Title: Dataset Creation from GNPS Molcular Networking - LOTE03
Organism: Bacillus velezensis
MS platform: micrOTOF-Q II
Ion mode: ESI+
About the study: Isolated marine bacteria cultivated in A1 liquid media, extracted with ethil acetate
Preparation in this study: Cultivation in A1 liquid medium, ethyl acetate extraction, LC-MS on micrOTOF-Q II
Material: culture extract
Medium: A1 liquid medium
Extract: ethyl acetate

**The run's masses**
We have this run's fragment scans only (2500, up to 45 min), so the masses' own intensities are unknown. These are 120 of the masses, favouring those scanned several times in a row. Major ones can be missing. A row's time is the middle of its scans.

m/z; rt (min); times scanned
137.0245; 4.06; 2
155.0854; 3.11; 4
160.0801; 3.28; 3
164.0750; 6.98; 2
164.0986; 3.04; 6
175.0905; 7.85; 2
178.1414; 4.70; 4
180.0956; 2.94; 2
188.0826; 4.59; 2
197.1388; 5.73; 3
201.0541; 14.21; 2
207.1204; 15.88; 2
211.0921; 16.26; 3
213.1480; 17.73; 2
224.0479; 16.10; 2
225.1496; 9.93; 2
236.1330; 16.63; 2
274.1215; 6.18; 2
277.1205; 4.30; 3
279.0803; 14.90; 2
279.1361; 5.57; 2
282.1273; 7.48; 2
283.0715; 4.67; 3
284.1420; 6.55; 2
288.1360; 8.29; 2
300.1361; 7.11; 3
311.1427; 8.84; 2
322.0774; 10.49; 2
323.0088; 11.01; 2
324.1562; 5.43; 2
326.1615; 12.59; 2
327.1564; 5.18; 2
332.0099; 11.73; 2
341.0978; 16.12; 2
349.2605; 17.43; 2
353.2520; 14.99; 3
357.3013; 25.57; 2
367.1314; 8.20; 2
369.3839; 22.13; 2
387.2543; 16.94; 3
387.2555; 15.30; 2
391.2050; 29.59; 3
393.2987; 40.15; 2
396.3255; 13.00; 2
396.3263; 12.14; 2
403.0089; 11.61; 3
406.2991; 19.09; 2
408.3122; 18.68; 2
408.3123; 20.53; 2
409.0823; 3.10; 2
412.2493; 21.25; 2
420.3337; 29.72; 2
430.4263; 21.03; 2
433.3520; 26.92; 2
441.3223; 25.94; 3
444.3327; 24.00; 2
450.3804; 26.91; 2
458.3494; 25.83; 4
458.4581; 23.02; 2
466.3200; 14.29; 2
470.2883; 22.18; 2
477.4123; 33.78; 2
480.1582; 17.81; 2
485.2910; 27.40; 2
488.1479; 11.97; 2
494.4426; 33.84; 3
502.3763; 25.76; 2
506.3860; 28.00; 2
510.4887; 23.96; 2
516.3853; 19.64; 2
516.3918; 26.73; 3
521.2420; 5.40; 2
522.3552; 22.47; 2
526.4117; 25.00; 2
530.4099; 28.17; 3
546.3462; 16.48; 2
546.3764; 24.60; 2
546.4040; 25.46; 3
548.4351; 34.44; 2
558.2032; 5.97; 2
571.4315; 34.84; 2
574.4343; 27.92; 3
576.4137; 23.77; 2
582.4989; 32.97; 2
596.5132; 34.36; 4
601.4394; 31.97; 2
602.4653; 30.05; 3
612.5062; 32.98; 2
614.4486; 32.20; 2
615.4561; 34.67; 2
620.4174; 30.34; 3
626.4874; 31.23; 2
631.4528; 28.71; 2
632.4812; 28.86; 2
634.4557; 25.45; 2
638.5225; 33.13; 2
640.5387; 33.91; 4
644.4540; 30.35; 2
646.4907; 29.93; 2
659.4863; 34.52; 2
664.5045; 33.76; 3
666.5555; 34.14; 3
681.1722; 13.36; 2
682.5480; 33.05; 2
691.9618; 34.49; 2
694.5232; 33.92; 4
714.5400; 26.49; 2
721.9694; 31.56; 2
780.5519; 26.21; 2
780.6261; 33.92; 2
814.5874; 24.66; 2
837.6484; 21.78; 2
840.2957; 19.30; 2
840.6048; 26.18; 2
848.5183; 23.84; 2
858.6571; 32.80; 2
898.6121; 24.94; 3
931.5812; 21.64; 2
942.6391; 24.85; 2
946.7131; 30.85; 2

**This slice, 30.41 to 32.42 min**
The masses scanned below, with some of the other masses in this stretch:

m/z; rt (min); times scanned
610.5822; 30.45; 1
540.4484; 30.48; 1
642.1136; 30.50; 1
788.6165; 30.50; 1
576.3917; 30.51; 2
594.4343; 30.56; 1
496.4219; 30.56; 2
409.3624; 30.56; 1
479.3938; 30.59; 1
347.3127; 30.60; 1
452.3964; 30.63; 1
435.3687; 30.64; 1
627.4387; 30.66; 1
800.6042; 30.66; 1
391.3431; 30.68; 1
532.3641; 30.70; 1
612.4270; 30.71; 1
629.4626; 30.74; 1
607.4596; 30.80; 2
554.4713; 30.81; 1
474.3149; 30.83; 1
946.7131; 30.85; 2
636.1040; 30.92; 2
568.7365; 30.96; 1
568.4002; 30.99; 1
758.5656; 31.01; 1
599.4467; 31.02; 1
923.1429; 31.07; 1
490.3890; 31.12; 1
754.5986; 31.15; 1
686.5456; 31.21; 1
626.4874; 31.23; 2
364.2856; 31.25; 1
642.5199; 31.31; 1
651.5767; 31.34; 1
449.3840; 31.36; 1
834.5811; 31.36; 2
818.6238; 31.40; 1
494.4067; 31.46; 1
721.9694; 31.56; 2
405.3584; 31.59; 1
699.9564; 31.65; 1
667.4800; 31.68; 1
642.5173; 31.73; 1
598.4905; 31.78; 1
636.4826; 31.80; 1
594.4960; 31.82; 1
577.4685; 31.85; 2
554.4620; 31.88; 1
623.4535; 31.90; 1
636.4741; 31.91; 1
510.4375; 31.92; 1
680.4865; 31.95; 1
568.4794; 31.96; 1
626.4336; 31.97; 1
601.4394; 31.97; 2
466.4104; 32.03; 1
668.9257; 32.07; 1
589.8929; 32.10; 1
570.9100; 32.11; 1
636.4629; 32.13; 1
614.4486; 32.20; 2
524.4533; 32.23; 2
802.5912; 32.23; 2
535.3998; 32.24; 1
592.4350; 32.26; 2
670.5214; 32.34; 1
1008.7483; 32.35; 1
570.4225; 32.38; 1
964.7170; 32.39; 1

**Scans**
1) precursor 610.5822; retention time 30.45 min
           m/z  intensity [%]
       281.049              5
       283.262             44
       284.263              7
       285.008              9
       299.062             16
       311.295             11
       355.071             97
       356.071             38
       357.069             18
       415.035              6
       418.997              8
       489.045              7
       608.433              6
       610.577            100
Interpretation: Best ion formula, uncertain: C38H76NO4+.

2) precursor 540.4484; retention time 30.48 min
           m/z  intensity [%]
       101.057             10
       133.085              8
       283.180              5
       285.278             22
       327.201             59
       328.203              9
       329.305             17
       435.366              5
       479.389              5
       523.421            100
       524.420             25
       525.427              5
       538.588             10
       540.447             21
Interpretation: Best ion formula, uncertain: C28H62NO8+.
Peaks: 285.278 C18H37O2+; 327.201 C14H31O8+; 435.366 C24H51O6+; 523.421 C28H59O8+ (loss of NH3); 524.420 C27H58NO8+ (loss of CH4); 540.447 C28H62NO8+ precursor

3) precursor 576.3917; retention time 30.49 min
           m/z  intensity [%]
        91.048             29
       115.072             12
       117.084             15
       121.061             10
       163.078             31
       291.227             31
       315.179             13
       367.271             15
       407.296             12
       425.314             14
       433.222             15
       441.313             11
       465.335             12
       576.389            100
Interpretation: Best ion formula, uncertain: C33H54NO7+. This scan alone may not settle the call.

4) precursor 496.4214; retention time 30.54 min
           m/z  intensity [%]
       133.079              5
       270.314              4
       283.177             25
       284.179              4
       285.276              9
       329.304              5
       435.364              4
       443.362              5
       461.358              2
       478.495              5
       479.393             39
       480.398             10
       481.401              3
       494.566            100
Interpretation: Ion C26H58NO7+, likely [M+NH4]+ of C26H54O7; structure open.

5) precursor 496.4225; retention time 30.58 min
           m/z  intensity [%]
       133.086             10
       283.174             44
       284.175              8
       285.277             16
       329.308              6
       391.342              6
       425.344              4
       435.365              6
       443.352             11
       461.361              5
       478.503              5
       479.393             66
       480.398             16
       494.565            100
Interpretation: Ion C26H58NO7+, likely [M+NH4]+ of C26H54O7; structure open.

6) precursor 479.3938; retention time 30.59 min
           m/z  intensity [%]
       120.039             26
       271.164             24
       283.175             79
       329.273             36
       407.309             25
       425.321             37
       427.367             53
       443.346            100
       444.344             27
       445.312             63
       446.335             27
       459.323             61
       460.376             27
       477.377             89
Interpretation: Appears at about the same time as scan 4, and together they fit one molecule, C26H54O7, as [M+NH4]+ there and [M+H]+ here. That would make the ion C26H55O7+.

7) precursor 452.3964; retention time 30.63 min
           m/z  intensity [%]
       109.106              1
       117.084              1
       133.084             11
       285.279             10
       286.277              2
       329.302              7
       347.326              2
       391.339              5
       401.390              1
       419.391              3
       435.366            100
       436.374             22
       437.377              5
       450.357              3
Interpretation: Ion C24H54NO6+, likely [M+NH4]+ of C24H50O6; structure open. Likely class: Organooxygen compounds. This scan alone may not settle the call.
Structure candidates for C24H50O6 [M+NH4]+, most likely first: 0.35 CCCCCCCCCCCCCCOCCOCCOCCOCCOCCO; 0.65 other
Peaks: 435.366 C24H51O6+ (loss of NH3)

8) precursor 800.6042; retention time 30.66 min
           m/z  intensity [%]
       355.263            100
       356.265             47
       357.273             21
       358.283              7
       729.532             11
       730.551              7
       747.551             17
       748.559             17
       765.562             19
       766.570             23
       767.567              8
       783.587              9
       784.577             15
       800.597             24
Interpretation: Tentatively CC(CCC(=O)OC1CCC2(C)C(C1)CC(O)C1C2CC(O)C2(C)C(C(C)CCC(=O)O)CCC12)C1CCC2C3C(O)CC4CC(O)CCC4(C)C3CCC12C or a related isomer (C48H78O8, [M+NH4]+). Likely class: Steroids and steroid derivatives.
Peaks: 355.263 C24H35O2+; 729.532 C44H73O8+ (loss of C4H9N); 748.559 C48H76O6+•; 765.562 C48H77O7+ (loss of H2O + NH3); 766.570 C48H78O7+•; 784.577 C47H78NO8+ (loss of CH4); 800.597 C48H82NO8+ precursor

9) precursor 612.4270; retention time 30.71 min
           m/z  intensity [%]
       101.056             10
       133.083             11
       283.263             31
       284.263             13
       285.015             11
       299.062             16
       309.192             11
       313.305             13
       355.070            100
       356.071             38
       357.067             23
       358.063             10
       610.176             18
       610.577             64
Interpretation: Likely siloxane background ion. This scan alone may not settle the call.

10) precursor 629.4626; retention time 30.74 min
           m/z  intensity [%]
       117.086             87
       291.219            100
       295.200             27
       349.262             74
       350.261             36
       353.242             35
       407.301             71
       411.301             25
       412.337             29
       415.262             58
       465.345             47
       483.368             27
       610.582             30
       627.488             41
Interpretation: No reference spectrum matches. No confident formula.

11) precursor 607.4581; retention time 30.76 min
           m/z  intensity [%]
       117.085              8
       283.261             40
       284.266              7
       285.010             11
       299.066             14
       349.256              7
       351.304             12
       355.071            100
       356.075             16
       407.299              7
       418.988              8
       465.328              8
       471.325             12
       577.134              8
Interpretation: Likely siloxane background ion. This scan alone may not settle the call.

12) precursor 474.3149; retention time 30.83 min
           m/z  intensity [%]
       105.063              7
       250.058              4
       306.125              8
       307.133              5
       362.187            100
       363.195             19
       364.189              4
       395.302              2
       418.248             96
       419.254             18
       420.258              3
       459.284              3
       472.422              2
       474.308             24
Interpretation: Best ion formula, uncertain: C28H45NO3P+.
Structure candidates for C28H44NO3P [M+H]+, most likely first: 0.13 CC(C)(C)c1ccc(OP(N)(=O)Oc2ccc(C(C)(C)C)cc2C(C)(C)C)c(C(C)(C)C)c1 (in silico); 0.87 other
Peaks: 306.125 C16H21NO3P+; 362.187 C20H29NO3P+; 363.195 C20H30NO3P+•; 418.248 C24H37NO3P+ (loss of C4H8); 474.308 C28H45NO3P+ precursor

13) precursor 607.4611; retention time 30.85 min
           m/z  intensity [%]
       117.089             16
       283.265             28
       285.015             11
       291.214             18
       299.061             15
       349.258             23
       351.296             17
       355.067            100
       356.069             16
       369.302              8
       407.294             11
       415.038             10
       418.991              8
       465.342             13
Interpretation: Likely siloxane background ion. This scan alone may not settle the call.

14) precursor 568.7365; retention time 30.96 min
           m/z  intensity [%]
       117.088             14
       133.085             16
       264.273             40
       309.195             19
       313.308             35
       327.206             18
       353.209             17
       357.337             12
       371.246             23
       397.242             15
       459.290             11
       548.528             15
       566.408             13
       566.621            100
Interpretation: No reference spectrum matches. No confident formula.

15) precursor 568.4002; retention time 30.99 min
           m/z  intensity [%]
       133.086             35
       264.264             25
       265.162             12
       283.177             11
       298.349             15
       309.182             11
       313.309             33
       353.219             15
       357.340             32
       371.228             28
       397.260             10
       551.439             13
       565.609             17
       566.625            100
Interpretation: Best ion formula, uncertain: C28H59NO8P+.

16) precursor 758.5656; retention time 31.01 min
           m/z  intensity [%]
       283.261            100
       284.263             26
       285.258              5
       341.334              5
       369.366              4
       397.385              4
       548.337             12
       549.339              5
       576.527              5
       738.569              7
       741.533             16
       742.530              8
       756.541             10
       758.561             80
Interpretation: Tentatively CCCCCCCCCCCCCCCC(=O)OCCOCCOCCOCCOCCOCCOCCOCCOCCOCCOCCO or a related isomer (C38H76O13, [M+NH4]+). This scan alone may not settle the call.
Peaks: 283.261 C18H35O2+; 285.258 C21H33+; 741.533 C38H77O13+ (loss of NH3); 742.530 C37H76NO13+ (loss of CH4); 758.561 C38H80NO13+ precursor

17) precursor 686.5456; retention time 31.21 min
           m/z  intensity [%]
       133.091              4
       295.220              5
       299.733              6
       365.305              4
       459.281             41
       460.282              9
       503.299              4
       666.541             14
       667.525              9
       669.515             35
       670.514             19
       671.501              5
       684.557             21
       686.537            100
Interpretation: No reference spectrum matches. No confident formula. Neutral losses: NH3 to 669.515.

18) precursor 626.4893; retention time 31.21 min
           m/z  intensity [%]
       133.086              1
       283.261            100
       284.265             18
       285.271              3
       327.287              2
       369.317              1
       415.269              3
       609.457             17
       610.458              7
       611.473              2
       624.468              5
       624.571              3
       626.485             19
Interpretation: Best ion formula, uncertain: C32H68NO10+.

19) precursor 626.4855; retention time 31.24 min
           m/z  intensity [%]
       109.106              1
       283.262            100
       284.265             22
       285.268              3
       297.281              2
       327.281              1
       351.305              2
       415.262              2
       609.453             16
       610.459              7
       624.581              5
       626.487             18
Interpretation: [M+NH4]+ of C32H64O10; probably CCCCCCCCCCCCCCCC(=O)OCCOCCOCCOCCOCCOCCOCCOCCO or a near isomer.
Peaks: 283.262 C18H35O2+; 609.453 C32H65O10+ (loss of NH3); 626.487 C32H68NO10+ precursor

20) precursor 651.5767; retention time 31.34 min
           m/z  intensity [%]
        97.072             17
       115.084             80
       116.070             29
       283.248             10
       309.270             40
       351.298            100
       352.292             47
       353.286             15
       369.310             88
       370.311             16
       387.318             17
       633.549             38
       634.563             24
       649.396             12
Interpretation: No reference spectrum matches. No confident formula. Fragments with one fitting formula: 116.070 C5H10NO2+.

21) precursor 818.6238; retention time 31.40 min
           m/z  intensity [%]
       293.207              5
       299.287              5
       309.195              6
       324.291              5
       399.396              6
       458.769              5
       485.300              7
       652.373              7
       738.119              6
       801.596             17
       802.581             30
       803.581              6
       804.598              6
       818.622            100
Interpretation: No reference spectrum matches. No confident formula. Neutral losses: NH3 to 801.596.

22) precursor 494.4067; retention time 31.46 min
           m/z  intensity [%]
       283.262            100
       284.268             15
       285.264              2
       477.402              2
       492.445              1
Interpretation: Ion formula C26H56NO7+; adduct and structure open. Much of the strong signal is not assigned to this ion.

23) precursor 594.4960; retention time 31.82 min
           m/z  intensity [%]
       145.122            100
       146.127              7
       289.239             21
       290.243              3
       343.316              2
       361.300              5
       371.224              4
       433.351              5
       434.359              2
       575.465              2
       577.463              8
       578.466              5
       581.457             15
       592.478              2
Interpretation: Ion C32H68NO8+, likely [M+NH4]+ of C32H64O8; structure open.
Structure candidates for C32H64O8 [M+NH4]+, most likely first: 0.38 1,6,11,16,21,26,31,36-octaoxacyclotetracontane, C1CCOCCCCOCCCCOCCCCOCCCCOCCCCOCCCCOCCCCOC1; 0.62 other
Peaks: 145.122 C8H17O2+; 289.239 C16H33O4+; 433.351 C24H49O6+; 578.466 C31H64NO8+ (loss of CH4)

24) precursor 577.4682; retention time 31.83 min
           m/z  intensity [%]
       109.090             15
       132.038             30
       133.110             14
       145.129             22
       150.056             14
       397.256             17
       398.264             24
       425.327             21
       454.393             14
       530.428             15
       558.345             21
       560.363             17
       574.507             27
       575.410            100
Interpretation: Appears at about the same time as scan 23, and together they fit one molecule, C32H64O8, as [M+NH4]+ there and [M+H]+ here. That would make the ion C32H65O8+.

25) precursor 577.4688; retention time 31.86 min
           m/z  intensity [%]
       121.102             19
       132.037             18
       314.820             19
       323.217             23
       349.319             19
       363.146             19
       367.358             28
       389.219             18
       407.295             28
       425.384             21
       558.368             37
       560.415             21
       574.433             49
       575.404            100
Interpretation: Elutes with scan 23, and together they fit one molecule, C32H64O8, as [M+NH4]+ there and [M+H]+ here. So this ion is probably C32H65O8+.

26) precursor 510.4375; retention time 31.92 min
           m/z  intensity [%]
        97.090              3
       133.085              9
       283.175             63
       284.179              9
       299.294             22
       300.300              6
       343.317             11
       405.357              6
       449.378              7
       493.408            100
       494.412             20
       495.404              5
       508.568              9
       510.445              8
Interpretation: Ion C27H60NO7+, likely [M+NH4]+ of C27H56O7; structure open. This scan alone may not settle the call.
Peaks: 283.175 C12H27O7+; 405.357 C23H49O5+; 493.408 C27H57O7+ (loss of NH3)

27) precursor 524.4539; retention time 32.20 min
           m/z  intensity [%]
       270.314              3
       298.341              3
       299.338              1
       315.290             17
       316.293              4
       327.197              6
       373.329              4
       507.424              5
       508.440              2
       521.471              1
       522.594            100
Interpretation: Best ion formula, uncertain: C28H62NO7+. Much of the strong signal is not assigned to this ion.

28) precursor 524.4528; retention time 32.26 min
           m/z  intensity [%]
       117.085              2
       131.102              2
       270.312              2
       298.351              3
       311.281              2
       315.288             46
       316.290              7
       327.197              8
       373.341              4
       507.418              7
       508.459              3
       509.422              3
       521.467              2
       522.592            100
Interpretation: Best ion formula, uncertain: C28H62NO7+. Much of the strong signal is not assigned to this ion.

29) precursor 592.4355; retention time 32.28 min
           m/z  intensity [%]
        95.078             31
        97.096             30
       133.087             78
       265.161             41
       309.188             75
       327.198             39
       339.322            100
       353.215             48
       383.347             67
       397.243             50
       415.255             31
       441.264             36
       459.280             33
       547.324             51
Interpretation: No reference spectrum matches. No confident formula.

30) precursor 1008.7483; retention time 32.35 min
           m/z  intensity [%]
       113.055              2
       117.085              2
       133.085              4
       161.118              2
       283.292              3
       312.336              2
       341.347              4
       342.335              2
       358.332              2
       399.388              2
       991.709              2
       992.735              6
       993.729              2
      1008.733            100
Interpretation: Best ion formula, uncertain: C50H106NO18+. This scan alone may not settle the call.

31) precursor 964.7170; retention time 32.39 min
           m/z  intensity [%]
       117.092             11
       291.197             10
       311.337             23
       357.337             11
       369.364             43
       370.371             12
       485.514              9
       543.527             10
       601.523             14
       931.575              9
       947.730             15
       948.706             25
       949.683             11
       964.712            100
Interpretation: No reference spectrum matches. No confident formula. Fragments with one fitting formula: 117.092 C6H13O2+.

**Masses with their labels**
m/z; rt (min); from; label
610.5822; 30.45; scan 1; tentatively C38H76NO4+
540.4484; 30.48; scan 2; tentatively C28H62NO8+, in a PEG-type series, so probably a contaminant
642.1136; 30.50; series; likely an ethoxylated polymer, in a series 44.026 Da apart in neutral mass
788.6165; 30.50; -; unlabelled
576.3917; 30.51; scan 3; tentatively C33H54NO7+
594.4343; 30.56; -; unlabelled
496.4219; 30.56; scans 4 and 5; probably C26H54O7 [M+NH4]+, in a PEG-type series, so probably a contaminant
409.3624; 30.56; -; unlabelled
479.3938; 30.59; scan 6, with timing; probably [M+H]+ of the molecule that gives 496.4219 (C26H54O7), in a PEG-type series, so probably a contaminant
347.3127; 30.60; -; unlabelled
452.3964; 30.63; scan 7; probably C24H50O6 [M+NH4]+, in a PEG-type series, so probably a contaminant
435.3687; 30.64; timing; probably [M+H]+ of the molecule that gives 452.3964 (C24H50O6), in a PEG-type series, so probably a contaminant
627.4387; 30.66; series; likely an ethoxylated polymer, in a series 44.026 Da apart in neutral mass
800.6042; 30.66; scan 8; tentatively CC(CCC(=O)OC1CCC2(C)C(C1)CC(O)C1C2CC(O)C2(C)C(C(C)CCC(=O)O)CCC12)C1CCC2C3C(O)CC4CC(O)CCC4(C)C3CCC12C or an isomer, C48H78O8 [M+NH4]+
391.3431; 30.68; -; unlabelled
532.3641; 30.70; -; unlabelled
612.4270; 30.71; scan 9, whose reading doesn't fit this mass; unlabelled
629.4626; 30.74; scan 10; unlabelled
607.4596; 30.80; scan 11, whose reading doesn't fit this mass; unlabelled
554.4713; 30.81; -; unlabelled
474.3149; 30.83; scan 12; tentatively C28H45NO3P+
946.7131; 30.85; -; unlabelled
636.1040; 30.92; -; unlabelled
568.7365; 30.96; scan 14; unlabelled
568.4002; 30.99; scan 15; tentatively C28H59NO8P+
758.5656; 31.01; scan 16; tentatively CCCCCCCCCCCCCCCC(=O)OCCOCCOCCOCCOCCOCCOCCOCCOCCOCCOCCO or an isomer, C38H76O13 [M+NH4]+, usually a lab contaminant
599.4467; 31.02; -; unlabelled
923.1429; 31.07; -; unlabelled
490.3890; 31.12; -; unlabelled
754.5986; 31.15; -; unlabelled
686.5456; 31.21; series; likely an ethoxylated polymer, in a series 44.026 Da apart in neutral mass
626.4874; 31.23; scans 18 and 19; likely CCCCCCCCCCCCCCCC(=O)OCCOCCOCCOCCOCCOCCOCCOCCO or an isomer, C32H64O10 [M+NH4]+, usually a lab contaminant
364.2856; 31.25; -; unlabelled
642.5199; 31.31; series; likely an ethoxylated polymer, in a series 44.026 Da apart in neutral mass
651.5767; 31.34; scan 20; unlabelled
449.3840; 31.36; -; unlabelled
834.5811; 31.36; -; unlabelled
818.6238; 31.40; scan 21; unlabelled
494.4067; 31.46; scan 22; probably C26H56NO7+ (the spectrum may be mixed)
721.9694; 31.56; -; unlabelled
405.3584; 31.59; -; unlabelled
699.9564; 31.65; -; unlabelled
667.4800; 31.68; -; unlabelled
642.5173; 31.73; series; likely an ethoxylated polymer, in a series 44.026 Da apart in neutral mass
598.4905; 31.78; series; likely an ethoxylated polymer, in a series 44.026 Da apart in neutral mass
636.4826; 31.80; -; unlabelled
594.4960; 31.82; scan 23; probably C32H64O8 [M+NH4]+
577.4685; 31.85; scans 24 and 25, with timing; probably [M+H]+ of the molecule that gives 594.4960 (C32H64O8)
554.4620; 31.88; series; likely an ethoxylated polymer, in a series 44.026 Da apart in neutral mass
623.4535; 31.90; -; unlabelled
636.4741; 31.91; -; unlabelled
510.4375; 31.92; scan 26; probably C27H56O7 [M+NH4]+, in a PEG-type series, so probably a contaminant
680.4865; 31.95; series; likely an ethoxylated polymer, in a series 44.026 Da apart in neutral mass
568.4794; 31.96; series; likely an ethoxylated polymer, in a series 44.026 Da apart in neutral mass
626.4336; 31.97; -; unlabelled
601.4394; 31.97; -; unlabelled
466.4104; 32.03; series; likely an ethoxylated polymer, in a series 44.026 Da apart in neutral mass
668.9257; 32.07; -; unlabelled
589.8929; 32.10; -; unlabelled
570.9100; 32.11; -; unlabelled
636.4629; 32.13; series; likely an ethoxylated polymer, in a series 44.026 Da apart in neutral mass
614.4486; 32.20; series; likely an ethoxylated polymer, in a series 44.026 Da apart in neutral mass
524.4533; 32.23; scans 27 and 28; tentatively C28H62NO7+ (the spectrum may be mixed), in a PEG-type series, so probably a contaminant
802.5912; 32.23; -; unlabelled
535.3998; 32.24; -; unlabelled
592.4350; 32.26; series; likely an ethoxylated polymer, in a series 44.026 Da apart in neutral mass
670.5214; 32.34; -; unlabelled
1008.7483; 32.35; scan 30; tentatively C50H106NO18+
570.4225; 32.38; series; likely an ethoxylated polymer, in a series 44.026 Da apart in neutral mass
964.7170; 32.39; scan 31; unlabelled

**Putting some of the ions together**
- At 30.56 min, 2 masses probably come from one molecule, C26H54O7, in a PEG-type series, so probably a contaminant: 496.4219 [M+NH4]+ and 479.3938 [M+H]+.
- At 30.63 min, 2 masses probably come from one molecule, C24H50O6, in a PEG-type series, so probably a contaminant: 452.3964 [M+NH4]+ and 435.3687 [M+H]+.
- At 31.82 min, 2 masses probably come from one molecule, C32H64O8: 594.4960 [M+NH4]+ and 577.4685 [M+H]+.